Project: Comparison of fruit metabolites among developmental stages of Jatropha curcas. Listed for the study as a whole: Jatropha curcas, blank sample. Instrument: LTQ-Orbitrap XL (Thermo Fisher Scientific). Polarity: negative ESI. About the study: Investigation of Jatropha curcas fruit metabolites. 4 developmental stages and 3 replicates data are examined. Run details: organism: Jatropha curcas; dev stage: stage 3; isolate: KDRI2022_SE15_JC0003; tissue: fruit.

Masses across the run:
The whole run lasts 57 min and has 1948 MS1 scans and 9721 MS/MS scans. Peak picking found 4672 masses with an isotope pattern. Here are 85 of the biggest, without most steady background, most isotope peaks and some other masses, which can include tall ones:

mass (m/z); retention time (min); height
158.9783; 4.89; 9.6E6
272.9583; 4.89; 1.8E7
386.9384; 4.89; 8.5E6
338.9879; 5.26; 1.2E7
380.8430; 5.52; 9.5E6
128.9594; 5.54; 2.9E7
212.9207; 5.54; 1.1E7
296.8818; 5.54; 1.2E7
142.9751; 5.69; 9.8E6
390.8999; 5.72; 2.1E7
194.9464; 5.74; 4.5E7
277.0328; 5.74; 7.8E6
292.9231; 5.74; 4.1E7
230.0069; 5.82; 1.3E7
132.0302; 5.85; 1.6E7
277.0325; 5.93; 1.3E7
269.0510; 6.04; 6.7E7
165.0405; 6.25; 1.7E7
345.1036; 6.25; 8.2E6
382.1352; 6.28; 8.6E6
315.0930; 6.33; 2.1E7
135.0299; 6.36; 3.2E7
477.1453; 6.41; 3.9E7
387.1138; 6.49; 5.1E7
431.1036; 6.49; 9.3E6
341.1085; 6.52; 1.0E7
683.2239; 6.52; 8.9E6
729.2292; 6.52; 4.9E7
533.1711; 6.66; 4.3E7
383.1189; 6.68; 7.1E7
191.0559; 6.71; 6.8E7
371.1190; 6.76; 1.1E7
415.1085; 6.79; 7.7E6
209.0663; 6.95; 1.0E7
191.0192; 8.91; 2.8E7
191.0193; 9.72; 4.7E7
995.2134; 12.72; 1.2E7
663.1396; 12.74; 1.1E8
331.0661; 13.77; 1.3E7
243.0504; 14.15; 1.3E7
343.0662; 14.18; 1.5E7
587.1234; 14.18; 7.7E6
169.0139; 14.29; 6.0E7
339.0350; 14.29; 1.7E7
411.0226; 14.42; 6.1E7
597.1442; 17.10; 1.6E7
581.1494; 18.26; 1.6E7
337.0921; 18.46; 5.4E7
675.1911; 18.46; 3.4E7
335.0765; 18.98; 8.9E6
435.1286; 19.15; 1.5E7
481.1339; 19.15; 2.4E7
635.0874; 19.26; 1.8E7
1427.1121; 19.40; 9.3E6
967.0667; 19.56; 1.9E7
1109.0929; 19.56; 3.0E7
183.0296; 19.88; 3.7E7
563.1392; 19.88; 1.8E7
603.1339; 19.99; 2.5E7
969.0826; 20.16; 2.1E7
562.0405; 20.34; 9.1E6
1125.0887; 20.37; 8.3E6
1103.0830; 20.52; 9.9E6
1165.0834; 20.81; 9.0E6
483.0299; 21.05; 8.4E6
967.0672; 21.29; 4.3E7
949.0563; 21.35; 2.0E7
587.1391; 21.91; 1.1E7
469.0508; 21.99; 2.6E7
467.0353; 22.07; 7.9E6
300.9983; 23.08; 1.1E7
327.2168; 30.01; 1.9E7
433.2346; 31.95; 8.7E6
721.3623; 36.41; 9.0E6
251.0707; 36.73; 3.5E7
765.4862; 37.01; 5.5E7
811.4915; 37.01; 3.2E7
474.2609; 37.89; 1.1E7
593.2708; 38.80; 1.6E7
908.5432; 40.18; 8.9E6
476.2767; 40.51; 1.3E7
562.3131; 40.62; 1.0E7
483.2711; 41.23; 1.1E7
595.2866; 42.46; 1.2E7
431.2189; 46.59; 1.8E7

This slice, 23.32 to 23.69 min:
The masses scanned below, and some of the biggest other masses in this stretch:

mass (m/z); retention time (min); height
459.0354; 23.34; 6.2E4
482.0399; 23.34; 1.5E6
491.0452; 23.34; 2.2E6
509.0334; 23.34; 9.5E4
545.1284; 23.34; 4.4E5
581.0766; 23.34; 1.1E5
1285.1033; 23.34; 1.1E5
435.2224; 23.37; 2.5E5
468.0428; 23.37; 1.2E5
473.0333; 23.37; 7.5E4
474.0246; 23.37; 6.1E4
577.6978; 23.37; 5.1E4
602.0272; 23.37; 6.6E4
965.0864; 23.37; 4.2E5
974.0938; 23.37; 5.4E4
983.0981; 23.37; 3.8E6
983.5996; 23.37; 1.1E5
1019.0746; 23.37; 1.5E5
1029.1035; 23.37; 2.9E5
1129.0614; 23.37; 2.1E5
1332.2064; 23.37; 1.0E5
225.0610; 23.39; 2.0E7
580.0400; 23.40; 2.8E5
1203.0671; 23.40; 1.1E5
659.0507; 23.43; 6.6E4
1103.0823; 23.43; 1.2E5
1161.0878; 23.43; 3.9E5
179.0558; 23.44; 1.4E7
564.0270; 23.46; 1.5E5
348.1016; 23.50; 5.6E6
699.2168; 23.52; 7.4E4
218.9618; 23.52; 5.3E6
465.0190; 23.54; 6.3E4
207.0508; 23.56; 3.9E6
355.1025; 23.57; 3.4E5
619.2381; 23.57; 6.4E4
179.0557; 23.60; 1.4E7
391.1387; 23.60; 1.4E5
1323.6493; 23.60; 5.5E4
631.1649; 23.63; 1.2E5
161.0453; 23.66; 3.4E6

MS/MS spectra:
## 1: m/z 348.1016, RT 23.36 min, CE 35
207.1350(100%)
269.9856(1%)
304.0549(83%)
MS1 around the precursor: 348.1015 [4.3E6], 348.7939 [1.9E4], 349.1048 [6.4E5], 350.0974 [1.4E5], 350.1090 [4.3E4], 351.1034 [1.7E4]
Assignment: Best ion formula, uncertain: C16H18N3O4S-. This scan alone may not settle the call. Some main peaks are unassigned, so the spectrum may be mixed.

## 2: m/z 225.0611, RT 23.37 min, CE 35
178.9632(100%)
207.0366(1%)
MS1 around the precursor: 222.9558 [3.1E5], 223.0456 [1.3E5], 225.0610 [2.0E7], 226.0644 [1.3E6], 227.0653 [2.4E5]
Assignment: Best ion formula, uncertain: C7H13O8-. This scan alone may not settle the call. Some main peaks are unassigned, so the spectrum may be mixed.

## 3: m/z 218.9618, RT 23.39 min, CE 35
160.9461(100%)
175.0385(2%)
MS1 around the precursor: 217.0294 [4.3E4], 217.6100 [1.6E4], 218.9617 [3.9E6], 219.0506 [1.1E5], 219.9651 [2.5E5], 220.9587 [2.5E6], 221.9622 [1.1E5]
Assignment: Best ion formula, uncertain: C8H5Cl2O3-. This scan alone may not settle the call. Some main peaks are unassigned, so the spectrum may be mixed.

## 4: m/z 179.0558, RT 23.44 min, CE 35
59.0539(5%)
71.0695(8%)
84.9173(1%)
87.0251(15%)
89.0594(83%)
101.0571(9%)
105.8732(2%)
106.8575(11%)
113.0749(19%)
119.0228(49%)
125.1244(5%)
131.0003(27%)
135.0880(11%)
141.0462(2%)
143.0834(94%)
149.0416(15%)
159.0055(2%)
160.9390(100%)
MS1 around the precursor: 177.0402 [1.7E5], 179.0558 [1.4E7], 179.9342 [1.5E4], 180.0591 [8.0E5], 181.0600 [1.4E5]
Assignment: Best ion formula, uncertain: C6H11O6-. This ion alone may not settle the call. Some main peaks are unassigned, so the spectrum may be mixed.

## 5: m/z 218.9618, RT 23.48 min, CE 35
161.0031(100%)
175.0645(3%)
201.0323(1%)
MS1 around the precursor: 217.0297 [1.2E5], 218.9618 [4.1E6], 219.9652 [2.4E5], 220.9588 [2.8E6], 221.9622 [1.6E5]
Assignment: The ion is C8H5Cl2O3-. This scan alone may not settle the call. Some main peaks are unassigned, so the spectrum may be mixed.

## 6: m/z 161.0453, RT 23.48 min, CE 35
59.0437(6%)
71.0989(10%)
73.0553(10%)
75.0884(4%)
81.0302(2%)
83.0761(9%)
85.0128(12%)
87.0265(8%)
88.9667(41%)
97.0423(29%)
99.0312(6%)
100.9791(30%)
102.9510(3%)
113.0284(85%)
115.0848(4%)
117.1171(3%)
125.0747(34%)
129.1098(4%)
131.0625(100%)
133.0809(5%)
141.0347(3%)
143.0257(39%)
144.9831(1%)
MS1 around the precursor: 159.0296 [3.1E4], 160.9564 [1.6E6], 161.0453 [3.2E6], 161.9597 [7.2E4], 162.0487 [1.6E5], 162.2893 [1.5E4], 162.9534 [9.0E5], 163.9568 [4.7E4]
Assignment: Best ion formula, uncertain: C6H9O5-. This scan alone may not settle the call. Some main peaks are unassigned, so the spectrum may be mixed.

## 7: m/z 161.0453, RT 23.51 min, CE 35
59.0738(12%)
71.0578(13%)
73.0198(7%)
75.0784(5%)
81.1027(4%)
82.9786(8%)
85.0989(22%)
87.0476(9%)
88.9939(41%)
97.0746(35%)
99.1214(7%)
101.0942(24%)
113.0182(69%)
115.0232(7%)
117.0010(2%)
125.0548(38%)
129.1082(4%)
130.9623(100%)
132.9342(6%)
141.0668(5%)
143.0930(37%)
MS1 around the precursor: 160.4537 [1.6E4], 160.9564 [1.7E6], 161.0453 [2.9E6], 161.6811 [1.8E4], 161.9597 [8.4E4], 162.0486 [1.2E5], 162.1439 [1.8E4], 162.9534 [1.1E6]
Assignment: Best ion formula, uncertain: C6H9O5-. This scan alone may not settle the call. Some main peaks are unassigned, so the spectrum may be mixed.

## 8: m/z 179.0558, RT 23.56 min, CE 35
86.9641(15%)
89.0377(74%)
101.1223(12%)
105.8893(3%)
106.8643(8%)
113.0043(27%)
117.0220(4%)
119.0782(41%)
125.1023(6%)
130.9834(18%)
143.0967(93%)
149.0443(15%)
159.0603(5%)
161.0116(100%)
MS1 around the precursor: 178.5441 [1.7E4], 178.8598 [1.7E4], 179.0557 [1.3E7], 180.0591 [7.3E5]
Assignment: Best ion formula, uncertain: C6H11O6-. This ion alone may not settle the call. Some main peaks are unassigned, so the spectrum may be mixed.

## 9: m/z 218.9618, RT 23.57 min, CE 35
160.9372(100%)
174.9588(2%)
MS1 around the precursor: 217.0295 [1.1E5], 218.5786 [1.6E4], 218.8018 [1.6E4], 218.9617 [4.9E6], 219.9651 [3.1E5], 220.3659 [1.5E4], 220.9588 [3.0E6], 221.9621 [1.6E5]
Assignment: Best ion formula, uncertain: C8H5Cl2O3-. Some main peaks are unassigned, so the spectrum may be mixed.

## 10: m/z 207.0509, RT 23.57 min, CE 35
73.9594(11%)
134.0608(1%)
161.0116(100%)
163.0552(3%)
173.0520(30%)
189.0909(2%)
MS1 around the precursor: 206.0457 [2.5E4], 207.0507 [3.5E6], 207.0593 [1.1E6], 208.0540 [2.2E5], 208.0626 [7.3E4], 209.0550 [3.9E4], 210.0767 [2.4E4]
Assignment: Best ion formula, uncertain: C7H11O7-. This ion alone may not settle the call. Some main peaks are unassigned, so the spectrum may be mixed.

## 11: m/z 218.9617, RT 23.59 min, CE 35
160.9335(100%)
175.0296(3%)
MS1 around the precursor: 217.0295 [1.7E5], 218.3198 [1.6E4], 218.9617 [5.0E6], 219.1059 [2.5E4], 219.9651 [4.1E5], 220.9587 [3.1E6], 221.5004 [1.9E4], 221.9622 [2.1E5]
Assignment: Best ion formula, uncertain: C8H5Cl2O3-. Some main peaks are unassigned, so the spectrum may be mixed.

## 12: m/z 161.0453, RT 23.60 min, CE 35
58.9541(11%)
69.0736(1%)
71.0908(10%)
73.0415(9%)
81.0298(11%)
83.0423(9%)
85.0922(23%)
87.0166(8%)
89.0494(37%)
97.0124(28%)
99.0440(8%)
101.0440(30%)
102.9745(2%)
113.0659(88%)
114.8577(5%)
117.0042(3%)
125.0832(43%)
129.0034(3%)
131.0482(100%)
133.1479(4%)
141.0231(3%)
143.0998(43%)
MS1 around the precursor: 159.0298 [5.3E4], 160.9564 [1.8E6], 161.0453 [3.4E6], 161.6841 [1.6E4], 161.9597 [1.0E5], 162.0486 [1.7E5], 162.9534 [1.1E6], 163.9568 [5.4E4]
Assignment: Best ion formula, uncertain: C6H9O5-. This scan alone may not settle the call. Some main peaks are unassigned, so the spectrum may be mixed.

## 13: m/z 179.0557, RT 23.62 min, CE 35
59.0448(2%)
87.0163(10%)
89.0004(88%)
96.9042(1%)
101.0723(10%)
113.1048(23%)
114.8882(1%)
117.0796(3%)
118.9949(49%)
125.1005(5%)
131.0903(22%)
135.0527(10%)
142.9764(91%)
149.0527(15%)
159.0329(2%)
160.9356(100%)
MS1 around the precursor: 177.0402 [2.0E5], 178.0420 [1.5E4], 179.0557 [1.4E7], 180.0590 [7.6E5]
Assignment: Best ion formula, uncertain: C6H11O6-. This ion alone may not settle the call. Some main peaks are unassigned, so the spectrum may be mixed.

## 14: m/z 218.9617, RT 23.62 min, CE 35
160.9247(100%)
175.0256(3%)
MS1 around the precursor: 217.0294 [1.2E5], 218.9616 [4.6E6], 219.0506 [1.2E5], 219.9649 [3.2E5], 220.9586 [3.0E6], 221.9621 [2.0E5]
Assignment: Best ion formula, uncertain: C8H5Cl2O3-. Some main peaks are unassigned, so the spectrum may be mixed.

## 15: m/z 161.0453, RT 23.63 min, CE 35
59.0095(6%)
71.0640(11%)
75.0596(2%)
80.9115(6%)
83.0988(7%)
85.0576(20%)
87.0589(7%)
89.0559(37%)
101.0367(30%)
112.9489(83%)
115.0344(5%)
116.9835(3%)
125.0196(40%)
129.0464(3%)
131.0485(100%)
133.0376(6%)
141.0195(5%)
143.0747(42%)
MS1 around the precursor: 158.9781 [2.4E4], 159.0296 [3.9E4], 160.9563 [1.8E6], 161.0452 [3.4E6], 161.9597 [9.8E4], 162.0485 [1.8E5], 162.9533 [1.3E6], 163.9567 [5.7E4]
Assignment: Best ion formula, uncertain: C6H9O5-. This scan alone may not settle the call. Some main peaks are unassigned, so the spectrum may be mixed.

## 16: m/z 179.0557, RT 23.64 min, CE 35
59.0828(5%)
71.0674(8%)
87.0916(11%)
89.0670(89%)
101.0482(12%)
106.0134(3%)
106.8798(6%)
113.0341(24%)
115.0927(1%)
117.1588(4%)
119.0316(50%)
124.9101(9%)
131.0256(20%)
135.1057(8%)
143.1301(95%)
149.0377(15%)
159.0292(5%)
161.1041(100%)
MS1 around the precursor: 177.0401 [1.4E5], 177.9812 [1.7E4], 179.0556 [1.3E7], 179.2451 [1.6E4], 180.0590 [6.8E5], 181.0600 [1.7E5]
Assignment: Best ion formula, uncertain: C6H11O6-. This ion alone may not settle the call. Some main peaks are unassigned, so the spectrum may be mixed.

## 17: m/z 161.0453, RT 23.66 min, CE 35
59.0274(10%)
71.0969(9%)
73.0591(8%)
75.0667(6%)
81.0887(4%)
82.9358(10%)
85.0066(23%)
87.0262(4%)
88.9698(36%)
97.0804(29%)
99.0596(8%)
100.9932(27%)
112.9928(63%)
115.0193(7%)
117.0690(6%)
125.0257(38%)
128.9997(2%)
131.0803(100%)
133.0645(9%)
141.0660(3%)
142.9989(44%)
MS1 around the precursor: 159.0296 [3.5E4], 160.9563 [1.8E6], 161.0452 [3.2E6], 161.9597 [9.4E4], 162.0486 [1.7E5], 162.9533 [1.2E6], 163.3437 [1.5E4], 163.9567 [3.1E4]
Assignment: Best ion formula, uncertain: C6H9O5-. This scan alone may not settle the call. Some main peaks are unassigned, so the spectrum may be mixed.

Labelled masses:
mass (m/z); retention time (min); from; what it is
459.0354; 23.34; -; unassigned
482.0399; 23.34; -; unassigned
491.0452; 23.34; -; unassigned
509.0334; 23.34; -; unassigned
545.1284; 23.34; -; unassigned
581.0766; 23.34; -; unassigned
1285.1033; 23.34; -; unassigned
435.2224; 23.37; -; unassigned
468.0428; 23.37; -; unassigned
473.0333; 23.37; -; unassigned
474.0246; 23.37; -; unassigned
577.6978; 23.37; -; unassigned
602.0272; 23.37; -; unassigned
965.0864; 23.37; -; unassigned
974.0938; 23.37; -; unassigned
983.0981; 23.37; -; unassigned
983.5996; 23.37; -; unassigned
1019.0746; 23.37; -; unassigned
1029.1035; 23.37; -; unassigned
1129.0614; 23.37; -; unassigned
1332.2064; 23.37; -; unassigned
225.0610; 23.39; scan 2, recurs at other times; tentatively C7H13O8- (the spectrum may be mixed) (perhaps background, or a peak's tail)
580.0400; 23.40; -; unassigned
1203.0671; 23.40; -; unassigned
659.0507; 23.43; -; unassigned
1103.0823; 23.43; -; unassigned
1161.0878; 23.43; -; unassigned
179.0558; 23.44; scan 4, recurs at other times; tentatively C6H11O6- (the spectrum may be mixed) (perhaps background, or a peak's tail)
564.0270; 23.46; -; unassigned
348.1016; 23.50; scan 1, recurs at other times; tentatively C16H18N3O4S- (the spectrum may be mixed) (perhaps background, or a peak's tail)
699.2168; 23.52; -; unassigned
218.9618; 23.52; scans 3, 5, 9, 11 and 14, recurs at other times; tentatively C8H5Cl2O3- (the spectrum may be mixed) (perhaps background, or a peak's tail)
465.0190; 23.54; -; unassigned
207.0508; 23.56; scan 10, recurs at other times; tentatively C7H11O7- (the spectrum may be mixed) (perhaps background, or a peak's tail)
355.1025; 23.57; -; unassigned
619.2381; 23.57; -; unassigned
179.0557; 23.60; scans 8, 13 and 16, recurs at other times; tentatively C6H11O6- (the spectrum may be mixed) (perhaps background, or a peak's tail)
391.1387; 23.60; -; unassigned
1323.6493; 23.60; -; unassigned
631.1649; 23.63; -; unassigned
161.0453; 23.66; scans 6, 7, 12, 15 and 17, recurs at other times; tentatively C6H9O5- (the spectrum may be mixed) (perhaps background, or a peak's tail)